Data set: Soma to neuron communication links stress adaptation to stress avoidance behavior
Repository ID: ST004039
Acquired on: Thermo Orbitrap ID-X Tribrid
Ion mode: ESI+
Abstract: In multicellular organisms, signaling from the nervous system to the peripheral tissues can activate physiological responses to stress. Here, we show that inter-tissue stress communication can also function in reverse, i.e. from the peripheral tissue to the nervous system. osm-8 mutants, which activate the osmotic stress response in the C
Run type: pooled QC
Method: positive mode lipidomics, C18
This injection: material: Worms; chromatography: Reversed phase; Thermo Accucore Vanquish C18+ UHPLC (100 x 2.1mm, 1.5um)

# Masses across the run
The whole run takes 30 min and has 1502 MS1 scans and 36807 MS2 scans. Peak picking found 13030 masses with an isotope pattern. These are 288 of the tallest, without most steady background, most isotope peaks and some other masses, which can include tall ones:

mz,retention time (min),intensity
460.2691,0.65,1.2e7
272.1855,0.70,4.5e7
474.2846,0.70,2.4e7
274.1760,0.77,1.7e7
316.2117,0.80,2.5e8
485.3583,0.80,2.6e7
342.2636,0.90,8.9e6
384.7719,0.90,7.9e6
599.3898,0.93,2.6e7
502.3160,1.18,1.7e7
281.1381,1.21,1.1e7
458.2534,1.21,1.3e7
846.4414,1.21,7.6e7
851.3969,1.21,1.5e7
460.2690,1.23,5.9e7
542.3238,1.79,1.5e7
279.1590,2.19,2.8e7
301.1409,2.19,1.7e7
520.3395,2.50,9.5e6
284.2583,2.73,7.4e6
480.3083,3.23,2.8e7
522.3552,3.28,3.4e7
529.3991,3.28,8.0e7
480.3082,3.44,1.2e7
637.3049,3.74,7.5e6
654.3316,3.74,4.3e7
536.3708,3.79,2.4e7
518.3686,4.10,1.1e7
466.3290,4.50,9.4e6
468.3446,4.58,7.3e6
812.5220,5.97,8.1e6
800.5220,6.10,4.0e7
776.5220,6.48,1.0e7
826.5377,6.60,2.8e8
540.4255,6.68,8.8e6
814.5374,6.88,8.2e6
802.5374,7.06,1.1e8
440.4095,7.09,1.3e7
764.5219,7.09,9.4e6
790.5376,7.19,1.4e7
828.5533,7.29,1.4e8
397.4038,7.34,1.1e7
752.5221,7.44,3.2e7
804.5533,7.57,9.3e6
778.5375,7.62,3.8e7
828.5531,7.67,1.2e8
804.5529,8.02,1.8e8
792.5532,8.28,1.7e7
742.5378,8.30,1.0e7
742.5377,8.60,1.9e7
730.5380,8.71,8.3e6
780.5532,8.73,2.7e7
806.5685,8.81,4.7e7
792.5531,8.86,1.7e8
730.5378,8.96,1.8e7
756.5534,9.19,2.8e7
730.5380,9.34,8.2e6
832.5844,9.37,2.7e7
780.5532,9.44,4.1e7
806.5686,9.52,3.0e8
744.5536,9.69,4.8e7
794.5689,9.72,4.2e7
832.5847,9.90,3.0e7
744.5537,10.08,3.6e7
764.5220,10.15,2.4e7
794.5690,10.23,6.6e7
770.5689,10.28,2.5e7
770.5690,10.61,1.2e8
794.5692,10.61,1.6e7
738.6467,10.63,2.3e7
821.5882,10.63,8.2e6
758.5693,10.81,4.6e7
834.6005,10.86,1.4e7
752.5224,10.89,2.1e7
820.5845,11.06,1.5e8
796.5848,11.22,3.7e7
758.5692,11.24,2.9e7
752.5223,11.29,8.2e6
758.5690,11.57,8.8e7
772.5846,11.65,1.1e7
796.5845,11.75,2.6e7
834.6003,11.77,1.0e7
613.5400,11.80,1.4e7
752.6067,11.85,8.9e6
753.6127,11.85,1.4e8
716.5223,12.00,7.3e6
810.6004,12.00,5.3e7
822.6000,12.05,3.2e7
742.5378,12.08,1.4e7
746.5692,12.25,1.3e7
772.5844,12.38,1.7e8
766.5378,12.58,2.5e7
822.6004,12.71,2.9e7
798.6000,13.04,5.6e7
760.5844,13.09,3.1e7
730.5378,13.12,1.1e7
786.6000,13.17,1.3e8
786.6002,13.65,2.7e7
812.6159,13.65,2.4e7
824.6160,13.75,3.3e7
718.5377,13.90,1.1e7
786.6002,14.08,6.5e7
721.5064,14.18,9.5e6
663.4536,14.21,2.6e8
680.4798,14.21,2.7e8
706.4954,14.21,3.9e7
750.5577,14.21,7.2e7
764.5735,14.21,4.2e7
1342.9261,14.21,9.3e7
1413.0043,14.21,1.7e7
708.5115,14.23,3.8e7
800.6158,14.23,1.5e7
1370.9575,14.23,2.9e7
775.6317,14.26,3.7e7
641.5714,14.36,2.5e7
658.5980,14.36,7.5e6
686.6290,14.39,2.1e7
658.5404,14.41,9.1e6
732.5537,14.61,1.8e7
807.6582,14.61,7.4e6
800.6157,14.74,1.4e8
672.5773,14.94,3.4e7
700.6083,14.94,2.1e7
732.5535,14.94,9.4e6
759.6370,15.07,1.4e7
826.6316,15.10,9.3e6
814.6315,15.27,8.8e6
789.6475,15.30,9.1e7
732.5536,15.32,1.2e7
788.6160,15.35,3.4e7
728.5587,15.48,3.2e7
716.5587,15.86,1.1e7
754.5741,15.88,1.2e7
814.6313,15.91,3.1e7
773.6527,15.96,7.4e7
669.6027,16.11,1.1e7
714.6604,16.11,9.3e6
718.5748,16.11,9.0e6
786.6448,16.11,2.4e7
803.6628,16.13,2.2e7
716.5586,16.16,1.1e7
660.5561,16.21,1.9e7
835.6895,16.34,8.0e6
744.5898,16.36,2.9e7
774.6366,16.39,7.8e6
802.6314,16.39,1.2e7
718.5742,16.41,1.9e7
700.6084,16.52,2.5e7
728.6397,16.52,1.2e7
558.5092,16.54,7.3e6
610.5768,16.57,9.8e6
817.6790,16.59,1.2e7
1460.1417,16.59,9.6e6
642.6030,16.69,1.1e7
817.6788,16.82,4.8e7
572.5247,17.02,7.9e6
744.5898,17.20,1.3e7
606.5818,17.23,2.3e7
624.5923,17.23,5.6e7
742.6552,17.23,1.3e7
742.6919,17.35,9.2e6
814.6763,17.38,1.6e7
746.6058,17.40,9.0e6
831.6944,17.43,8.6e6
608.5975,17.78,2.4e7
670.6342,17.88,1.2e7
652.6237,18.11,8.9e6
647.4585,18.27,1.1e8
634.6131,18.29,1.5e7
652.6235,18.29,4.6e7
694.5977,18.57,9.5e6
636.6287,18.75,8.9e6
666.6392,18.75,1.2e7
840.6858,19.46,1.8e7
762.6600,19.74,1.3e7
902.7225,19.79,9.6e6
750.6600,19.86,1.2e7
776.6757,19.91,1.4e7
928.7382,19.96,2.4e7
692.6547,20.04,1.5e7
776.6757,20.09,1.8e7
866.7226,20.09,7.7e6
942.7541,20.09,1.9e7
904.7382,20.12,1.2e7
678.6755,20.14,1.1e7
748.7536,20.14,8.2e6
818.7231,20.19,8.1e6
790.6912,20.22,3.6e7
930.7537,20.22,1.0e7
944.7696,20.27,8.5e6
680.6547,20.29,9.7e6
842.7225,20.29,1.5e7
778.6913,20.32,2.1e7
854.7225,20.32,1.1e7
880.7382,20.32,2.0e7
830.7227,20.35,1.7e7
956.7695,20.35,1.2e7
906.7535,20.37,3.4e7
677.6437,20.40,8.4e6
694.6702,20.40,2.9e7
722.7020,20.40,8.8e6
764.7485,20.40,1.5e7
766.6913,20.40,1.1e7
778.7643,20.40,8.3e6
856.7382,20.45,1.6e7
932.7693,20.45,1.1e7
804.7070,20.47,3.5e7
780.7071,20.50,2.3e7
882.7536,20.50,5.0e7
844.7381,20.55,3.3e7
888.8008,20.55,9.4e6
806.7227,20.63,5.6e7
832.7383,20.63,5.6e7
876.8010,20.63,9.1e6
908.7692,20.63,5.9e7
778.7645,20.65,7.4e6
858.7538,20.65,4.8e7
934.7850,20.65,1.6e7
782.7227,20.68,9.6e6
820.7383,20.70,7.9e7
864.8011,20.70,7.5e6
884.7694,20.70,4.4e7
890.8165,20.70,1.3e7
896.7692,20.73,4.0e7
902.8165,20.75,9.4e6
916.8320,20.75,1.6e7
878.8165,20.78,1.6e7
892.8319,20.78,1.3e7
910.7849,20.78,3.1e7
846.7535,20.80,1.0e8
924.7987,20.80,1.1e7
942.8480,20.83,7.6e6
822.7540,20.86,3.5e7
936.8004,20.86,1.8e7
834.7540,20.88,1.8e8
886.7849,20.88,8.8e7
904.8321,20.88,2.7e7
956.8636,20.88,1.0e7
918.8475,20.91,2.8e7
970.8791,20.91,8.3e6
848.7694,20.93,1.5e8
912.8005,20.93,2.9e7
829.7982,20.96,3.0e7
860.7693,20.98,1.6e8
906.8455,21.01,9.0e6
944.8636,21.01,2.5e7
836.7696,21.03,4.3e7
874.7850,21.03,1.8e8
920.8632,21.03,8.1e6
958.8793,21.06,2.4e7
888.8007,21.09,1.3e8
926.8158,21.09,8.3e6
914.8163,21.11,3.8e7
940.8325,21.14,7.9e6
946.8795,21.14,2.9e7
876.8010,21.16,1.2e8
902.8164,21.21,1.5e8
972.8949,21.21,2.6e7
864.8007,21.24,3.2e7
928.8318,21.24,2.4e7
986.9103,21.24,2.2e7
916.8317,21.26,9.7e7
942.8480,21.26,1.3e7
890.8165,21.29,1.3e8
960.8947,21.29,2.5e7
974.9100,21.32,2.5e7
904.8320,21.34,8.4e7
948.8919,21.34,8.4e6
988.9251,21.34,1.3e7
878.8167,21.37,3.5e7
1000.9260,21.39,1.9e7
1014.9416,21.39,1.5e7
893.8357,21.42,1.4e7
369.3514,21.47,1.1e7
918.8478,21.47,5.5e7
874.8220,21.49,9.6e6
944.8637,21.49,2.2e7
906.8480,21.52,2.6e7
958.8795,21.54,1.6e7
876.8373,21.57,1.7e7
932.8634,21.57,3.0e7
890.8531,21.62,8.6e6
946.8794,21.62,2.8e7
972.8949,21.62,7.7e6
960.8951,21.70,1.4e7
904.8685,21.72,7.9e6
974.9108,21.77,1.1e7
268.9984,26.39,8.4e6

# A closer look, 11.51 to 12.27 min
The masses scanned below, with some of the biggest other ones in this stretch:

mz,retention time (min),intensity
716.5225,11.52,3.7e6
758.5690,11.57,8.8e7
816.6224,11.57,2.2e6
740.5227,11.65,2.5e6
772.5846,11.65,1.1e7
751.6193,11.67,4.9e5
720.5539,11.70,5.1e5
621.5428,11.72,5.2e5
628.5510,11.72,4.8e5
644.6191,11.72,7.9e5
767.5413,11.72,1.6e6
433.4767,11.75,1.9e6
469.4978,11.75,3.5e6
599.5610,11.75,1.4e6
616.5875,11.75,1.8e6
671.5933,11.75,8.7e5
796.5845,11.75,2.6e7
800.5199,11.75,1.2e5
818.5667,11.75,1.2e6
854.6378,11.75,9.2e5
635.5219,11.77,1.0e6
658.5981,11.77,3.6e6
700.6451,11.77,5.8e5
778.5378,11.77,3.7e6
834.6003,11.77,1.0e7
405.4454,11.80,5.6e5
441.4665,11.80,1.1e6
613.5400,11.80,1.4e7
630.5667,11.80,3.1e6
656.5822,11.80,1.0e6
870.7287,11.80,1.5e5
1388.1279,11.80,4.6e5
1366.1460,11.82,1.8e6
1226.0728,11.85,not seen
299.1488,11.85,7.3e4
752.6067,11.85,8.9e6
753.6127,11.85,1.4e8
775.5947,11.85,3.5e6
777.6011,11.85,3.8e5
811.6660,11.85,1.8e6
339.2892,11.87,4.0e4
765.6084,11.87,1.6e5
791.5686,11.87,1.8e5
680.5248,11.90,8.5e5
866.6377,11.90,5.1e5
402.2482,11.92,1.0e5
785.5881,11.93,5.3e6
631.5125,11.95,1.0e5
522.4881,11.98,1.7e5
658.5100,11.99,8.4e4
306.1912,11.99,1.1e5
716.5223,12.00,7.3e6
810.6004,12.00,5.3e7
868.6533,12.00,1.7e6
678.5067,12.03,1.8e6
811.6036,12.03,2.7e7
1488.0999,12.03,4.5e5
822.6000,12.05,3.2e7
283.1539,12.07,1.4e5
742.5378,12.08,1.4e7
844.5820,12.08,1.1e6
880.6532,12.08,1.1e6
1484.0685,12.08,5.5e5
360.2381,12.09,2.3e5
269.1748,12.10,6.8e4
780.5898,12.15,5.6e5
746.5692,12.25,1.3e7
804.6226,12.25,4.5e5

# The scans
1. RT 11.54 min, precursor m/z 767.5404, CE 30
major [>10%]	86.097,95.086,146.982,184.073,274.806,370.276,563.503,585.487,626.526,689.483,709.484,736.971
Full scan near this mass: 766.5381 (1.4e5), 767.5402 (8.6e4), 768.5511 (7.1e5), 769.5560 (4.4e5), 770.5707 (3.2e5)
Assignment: The ion is C43H77NO8P+. What was isolated is the M+1 isotope of that ion.

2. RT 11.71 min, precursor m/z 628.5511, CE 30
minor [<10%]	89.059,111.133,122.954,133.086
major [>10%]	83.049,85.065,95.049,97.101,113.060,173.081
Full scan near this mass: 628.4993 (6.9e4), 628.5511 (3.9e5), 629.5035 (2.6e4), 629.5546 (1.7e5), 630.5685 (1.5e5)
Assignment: Likely formula C37H70O6 ([M+NH4]+, ion C37H74NO6+).
Peaks: 83.049: C5H7O+; 85.065: C5H9O+; 95.049: C6H7O+; 97.101: C7H13+; 113.060: C6H9O2+; 173.081: C8H13O4+

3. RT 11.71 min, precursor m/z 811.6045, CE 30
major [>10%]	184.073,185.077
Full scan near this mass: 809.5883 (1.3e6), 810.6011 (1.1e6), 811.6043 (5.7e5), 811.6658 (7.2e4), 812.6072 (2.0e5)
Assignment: Lipid PC 38:4 (C46H84NO8P, [M+H]+); chains and positions are not fixed. What was isolated is the M+1 isotope of that ion.

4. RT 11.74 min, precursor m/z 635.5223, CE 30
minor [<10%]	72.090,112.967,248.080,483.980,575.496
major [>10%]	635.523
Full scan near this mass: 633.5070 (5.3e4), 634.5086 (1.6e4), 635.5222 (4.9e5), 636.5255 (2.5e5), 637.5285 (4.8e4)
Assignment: Ion formula probably C37H72NaO6+. Another ion of the same compound would help confirm this.

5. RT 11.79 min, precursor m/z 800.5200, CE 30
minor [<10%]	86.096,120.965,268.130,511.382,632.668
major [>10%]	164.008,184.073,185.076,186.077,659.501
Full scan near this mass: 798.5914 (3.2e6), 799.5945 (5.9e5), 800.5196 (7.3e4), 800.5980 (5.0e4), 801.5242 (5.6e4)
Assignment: The ion is C44H76NNaO8P+. Likely class: Glycerophospholipids. A better scan would help confirm this.
Peaks: 86.096: C5H12N+; 164.008: C2H8NNaO4P+

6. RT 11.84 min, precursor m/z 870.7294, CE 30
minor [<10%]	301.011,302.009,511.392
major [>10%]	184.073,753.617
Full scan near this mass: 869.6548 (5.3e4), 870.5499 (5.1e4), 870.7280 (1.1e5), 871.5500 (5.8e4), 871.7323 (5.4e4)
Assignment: Ion formula probably C51H101NO7P+. A better scan would help confirm this.
Peaks: 184.073: C5H15NO4P+

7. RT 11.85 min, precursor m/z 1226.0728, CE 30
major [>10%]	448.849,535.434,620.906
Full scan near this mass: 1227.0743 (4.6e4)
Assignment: Ion formula probably C74H145O12+. Another ion of the same compound would help confirm this. Some main peaks are unassigned, so the spectrum may be mixed.

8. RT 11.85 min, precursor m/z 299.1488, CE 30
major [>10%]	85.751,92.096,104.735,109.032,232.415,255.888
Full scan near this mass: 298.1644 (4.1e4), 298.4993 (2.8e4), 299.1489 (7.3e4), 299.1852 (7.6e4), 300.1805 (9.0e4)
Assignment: Ion formula probably C15H23O6+. Another ion of the same compound would help confirm this. Some main peaks are unassigned, so the spectrum may be mixed. The spectrum may be mixed.

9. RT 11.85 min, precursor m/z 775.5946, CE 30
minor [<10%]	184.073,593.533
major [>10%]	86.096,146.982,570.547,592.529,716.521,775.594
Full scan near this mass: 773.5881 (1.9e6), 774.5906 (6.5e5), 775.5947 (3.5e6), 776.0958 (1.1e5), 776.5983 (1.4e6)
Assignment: Ion formula probably C42H84N2O8P+. Another ion of the same compound would help confirm this.
Peaks: 86.096: C5H12N+; 184.073: C5H15NO4P+; 570.547: C38H70N2O+•; 592.529: C37H70NO4+; 716.521: C39H75NO8P+ (C3H9N lost); 775.594: C42H84N2O8P+ (precursor)

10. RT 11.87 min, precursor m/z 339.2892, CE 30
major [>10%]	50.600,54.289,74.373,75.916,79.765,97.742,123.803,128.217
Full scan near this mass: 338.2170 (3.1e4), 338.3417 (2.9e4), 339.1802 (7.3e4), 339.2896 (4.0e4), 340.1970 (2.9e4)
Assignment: Ion formula probably C21H39O3+. Possibly formed in the source. Some main peaks are unassigned, so the spectrum may be mixed. The spectrum may be mixed.

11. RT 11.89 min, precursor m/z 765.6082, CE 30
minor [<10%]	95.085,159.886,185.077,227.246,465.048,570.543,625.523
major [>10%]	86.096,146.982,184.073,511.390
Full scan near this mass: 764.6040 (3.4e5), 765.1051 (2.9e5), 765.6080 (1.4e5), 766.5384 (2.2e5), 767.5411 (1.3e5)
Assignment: By mass alone: 95.085 C7H11+, 86.096 C5H12N+. The spectrum may be mixed.

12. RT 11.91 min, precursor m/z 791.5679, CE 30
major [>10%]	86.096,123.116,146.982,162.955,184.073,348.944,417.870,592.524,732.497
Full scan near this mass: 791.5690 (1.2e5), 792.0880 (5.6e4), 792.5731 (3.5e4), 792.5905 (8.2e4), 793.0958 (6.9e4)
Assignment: By mass alone: 123.116 C9H15+, 86.096 C5H12N+.

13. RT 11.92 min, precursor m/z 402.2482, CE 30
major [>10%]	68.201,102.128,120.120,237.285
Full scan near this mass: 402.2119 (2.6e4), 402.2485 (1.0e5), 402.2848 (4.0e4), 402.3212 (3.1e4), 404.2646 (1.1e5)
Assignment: Ion formula probably C20H36NO7+. Another ion of the same compound would help confirm this. Some main peaks are unassigned, so the spectrum may be mixed.

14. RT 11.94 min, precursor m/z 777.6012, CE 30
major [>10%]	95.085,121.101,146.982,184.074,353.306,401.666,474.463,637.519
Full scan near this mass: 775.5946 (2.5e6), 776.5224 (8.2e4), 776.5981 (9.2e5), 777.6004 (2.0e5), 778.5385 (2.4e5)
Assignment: By mass alone: 121.101 C9H13+, 95.085 C7H11+.

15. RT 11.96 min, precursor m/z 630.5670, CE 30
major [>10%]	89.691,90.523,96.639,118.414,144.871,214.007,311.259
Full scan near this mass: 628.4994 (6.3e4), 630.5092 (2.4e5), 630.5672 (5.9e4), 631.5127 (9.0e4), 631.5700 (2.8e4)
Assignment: This mass peaks at the same time as that of scan 4, and the two masses fit one molecule, C37H72O6, as [M+Na]+ there and [M+NH4]+ here. That would make the ion C37H76NO6+.

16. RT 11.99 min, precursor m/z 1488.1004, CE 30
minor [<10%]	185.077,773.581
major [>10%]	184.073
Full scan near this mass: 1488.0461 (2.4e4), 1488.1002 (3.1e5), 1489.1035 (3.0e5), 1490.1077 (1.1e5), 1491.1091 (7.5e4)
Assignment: [2M+H]+ of C41H78NO8P; a weak lead is CCCCCCC=CCCCCCCCC(=O)OCC(COP(=O)(O)OCCN(C)C)OC(=O)CCCCCCCCC=CCCCCCCC or something close to it. Likely class: Glycerophospholipids. Another ion of the same compound would help confirm this.
Peaks: 184.073: C5H15NO4P+

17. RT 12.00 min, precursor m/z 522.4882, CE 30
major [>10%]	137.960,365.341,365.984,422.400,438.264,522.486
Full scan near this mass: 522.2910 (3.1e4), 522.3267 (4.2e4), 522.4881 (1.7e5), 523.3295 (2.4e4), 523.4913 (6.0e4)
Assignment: Ion formula probably C33H64NO3+.
Peaks: 365.341: C24H45O2+; 422.400: C27H52NO2+; 522.486: C33H64NO3+ (precursor)

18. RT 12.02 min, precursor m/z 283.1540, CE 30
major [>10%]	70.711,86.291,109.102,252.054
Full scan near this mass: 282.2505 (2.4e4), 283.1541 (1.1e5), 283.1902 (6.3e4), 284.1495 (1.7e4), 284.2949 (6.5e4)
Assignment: The ion is C15H23O5+. Possibly formed in the source. Some main peaks are unassigned, so the spectrum may be mixed.

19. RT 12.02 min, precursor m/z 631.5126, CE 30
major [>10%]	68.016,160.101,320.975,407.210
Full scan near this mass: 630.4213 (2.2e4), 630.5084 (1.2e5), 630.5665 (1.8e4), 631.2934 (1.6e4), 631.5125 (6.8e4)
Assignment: Ion formula probably C39H68NO5+. What was isolated is the M+1 isotope of that ion.

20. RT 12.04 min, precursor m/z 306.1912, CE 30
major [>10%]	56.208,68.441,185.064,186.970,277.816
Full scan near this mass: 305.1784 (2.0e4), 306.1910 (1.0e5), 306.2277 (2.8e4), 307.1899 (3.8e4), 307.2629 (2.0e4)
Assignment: Ion formula probably C14H28NO6+. Another ion of the same compound would help confirm this. Some main peaks are unassigned, so the spectrum may be mixed.

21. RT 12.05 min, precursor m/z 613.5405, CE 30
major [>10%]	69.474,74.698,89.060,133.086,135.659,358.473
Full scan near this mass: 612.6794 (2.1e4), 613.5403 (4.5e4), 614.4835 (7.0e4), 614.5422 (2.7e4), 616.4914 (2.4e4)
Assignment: This mass peaks at the same time as that of scan 4, and together they fit one molecule, C37H72O6, as [M+Na]+ there and [M+H]+ here. That would make the ion C37H73O6+.

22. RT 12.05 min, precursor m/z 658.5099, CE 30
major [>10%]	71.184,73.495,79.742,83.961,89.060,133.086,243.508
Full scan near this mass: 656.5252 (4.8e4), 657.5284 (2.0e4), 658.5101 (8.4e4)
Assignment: Likely formula C33H68O11 ([M+NH4]+, ion C33H72NO11+).
Peaks: 89.060: C4H9O2+; 133.086: C6H13O3+
Candidates for C33H68O11 [M+NH4]+, with the chance of each: C13-Alcohol-10-ethoxylate, CCCCCCCCCCCCCOCCOCCOCCOCCOCCOCCOCCOCCOCCOCCO: 26%; CCCCCCCOCCOCCOCCOCCOCCOCCOCCOCCOCCOCCOCCCCCC: 3%; something else: 71%

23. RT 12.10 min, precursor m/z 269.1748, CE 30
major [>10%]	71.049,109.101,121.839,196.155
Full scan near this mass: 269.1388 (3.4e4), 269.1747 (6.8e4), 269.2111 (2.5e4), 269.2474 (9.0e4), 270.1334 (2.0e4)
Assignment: Ion formula probably C15H25O4+. Another ion of the same compound would help confirm this. Some main peaks are unassigned, so the spectrum may be mixed. The spectrum may be mixed.

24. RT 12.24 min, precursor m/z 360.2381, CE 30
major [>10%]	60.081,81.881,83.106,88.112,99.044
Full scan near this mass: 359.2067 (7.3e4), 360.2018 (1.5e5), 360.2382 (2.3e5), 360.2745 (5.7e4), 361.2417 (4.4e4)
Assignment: The ion is C18H34NO6+. Another ion of the same compound would help confirm this.
Peaks: 60.081: C3H10N+; 88.112: C5H14N+; 99.044: C5H7O2+

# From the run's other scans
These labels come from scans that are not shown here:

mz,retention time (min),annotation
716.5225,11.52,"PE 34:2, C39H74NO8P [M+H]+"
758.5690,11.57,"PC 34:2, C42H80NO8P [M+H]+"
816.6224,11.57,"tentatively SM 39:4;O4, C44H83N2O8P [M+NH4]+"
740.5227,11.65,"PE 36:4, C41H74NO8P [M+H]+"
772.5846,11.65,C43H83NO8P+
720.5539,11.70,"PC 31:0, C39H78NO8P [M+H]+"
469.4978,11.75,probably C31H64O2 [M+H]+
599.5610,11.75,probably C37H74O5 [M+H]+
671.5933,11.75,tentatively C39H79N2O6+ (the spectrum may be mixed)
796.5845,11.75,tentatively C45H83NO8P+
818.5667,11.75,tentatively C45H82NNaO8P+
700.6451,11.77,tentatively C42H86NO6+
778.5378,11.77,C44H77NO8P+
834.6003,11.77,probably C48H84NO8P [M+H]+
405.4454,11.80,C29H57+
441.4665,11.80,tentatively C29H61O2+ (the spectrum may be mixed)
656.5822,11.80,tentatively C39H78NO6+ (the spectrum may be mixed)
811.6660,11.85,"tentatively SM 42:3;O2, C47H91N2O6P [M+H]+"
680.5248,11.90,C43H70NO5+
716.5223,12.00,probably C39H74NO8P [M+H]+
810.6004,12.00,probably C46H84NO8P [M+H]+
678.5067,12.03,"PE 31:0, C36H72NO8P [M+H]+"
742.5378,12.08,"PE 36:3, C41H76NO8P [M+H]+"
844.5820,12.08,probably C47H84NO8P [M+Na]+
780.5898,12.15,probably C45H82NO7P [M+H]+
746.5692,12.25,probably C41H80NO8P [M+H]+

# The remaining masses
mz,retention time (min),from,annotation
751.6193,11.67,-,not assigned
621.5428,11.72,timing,probably [M+Na]+ of the molecule that gives 599.5610 (C37H74O5)
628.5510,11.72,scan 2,probably C37H70O6 [M+NH4]+
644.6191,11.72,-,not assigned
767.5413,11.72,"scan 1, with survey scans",probably an isotope peak of 766.5378
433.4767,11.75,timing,probably [M+H-2H2O]+ of the molecule that gives 469.4978 (C31H64O2)
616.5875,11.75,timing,probably [M+NH4]+ of the molecule that gives 599.5610 (C37H74O5)
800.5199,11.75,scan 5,probably C44H76NNaO8P+
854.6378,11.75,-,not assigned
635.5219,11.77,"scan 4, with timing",probably [M+Na]+ of the molecule that gives 613.5400 (C37H72O6)
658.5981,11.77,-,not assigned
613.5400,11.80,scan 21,probably C37H72O6 [M+H]+
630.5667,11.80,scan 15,tentatively C37H76NO6+ (the spectrum may be mixed)
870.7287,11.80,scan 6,tentatively C51H101NO7P+
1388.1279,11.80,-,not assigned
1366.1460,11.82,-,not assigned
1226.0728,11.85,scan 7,"tentatively C74H145O12+ (the spectrum may be mixed) (not in the survey scan, so doubtful)"
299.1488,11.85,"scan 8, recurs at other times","tentatively C15H23O6+ (the spectrum may be mixed) (perhaps background, or a peak's tail)"
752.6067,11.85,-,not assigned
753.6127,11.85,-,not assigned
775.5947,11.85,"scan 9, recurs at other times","tentatively C42H84N2O8P+ (perhaps background, or a peak's tail)"
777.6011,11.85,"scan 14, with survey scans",probably an isotope peak of 775.5947
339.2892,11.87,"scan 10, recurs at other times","tentatively C21H39O3+ (the spectrum may be mixed) (perhaps background, or a peak's tail)"
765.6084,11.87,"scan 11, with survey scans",probably an isotope peak of 764.6042
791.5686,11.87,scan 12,not assigned
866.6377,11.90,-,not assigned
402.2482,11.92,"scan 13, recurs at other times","tentatively C20H36NO7+ (the spectrum may be mixed) (perhaps background, or a peak's tail)"
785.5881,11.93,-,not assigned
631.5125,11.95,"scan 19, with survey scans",probably an isotope peak of 630.5092
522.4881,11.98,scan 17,tentatively C33H64NO3+
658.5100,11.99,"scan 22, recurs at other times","probably C33H68O11 [M+NH4]+ (perhaps background, or a peak's tail)"
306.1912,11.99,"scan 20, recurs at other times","tentatively C14H28NO6+ (the spectrum may be mixed) (perhaps background, or a peak's tail)"
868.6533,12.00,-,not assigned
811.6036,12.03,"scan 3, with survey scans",probably an isotope peak of 810.6004
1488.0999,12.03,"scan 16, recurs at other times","tentatively CCCCCCC=CCCCCCCCC(=O)OCC(COP(=O)(O)OCCN(C)C)OC(=O)CCCCCCCCC=CCCCCCCC or an isomer, C41H78NO8P [2M+H]+ (perhaps background, or a peak's tail)"
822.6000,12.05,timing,probably [M+H]+ of the molecule that gives 844.5820 (C47H84NO8P)
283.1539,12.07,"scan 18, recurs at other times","probably C15H23O5+ (the spectrum may be mixed) (perhaps background, or a peak's tail)"
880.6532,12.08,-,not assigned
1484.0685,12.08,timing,probably [2M+H]+ of the molecule that gives 742.5378 (PE 36:3)
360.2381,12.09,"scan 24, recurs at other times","probably C18H34NO6+ (perhaps background, or a peak's tail)"
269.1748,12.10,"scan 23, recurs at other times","tentatively C15H25O4+ (the spectrum may be mixed) (perhaps background, or a peak's tail)"
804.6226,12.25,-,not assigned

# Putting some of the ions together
- At 11.75 min, 2 masses probably come from one molecule, C31H64O2: 469.4978 [M+H]+ and 433.4767 [M+H-2H2O]+.
- At 11.75 min, 3 masses probably come from one molecule, C37H74O5: 599.5610 [M+H]+, 621.5428 [M+Na]+ and 616.5875 [M+NH4]+.
- At 11.80 min, 2 masses probably come from one molecule, C37H72O6: 613.5400 [M+H]+ and 635.5219 [M+Na]+.
- At 12.08 min, 2 masses probably come from one molecule, PE 36:3 (C41H76NO8P): 742.5378 [M+H]+ and 1484.0685 [2M+H]+.
- At 12.08 min, 2 masses probably come from one molecule, C47H84NO8P: 844.5820 [M+Na]+ and 822.6000 [M+H]+.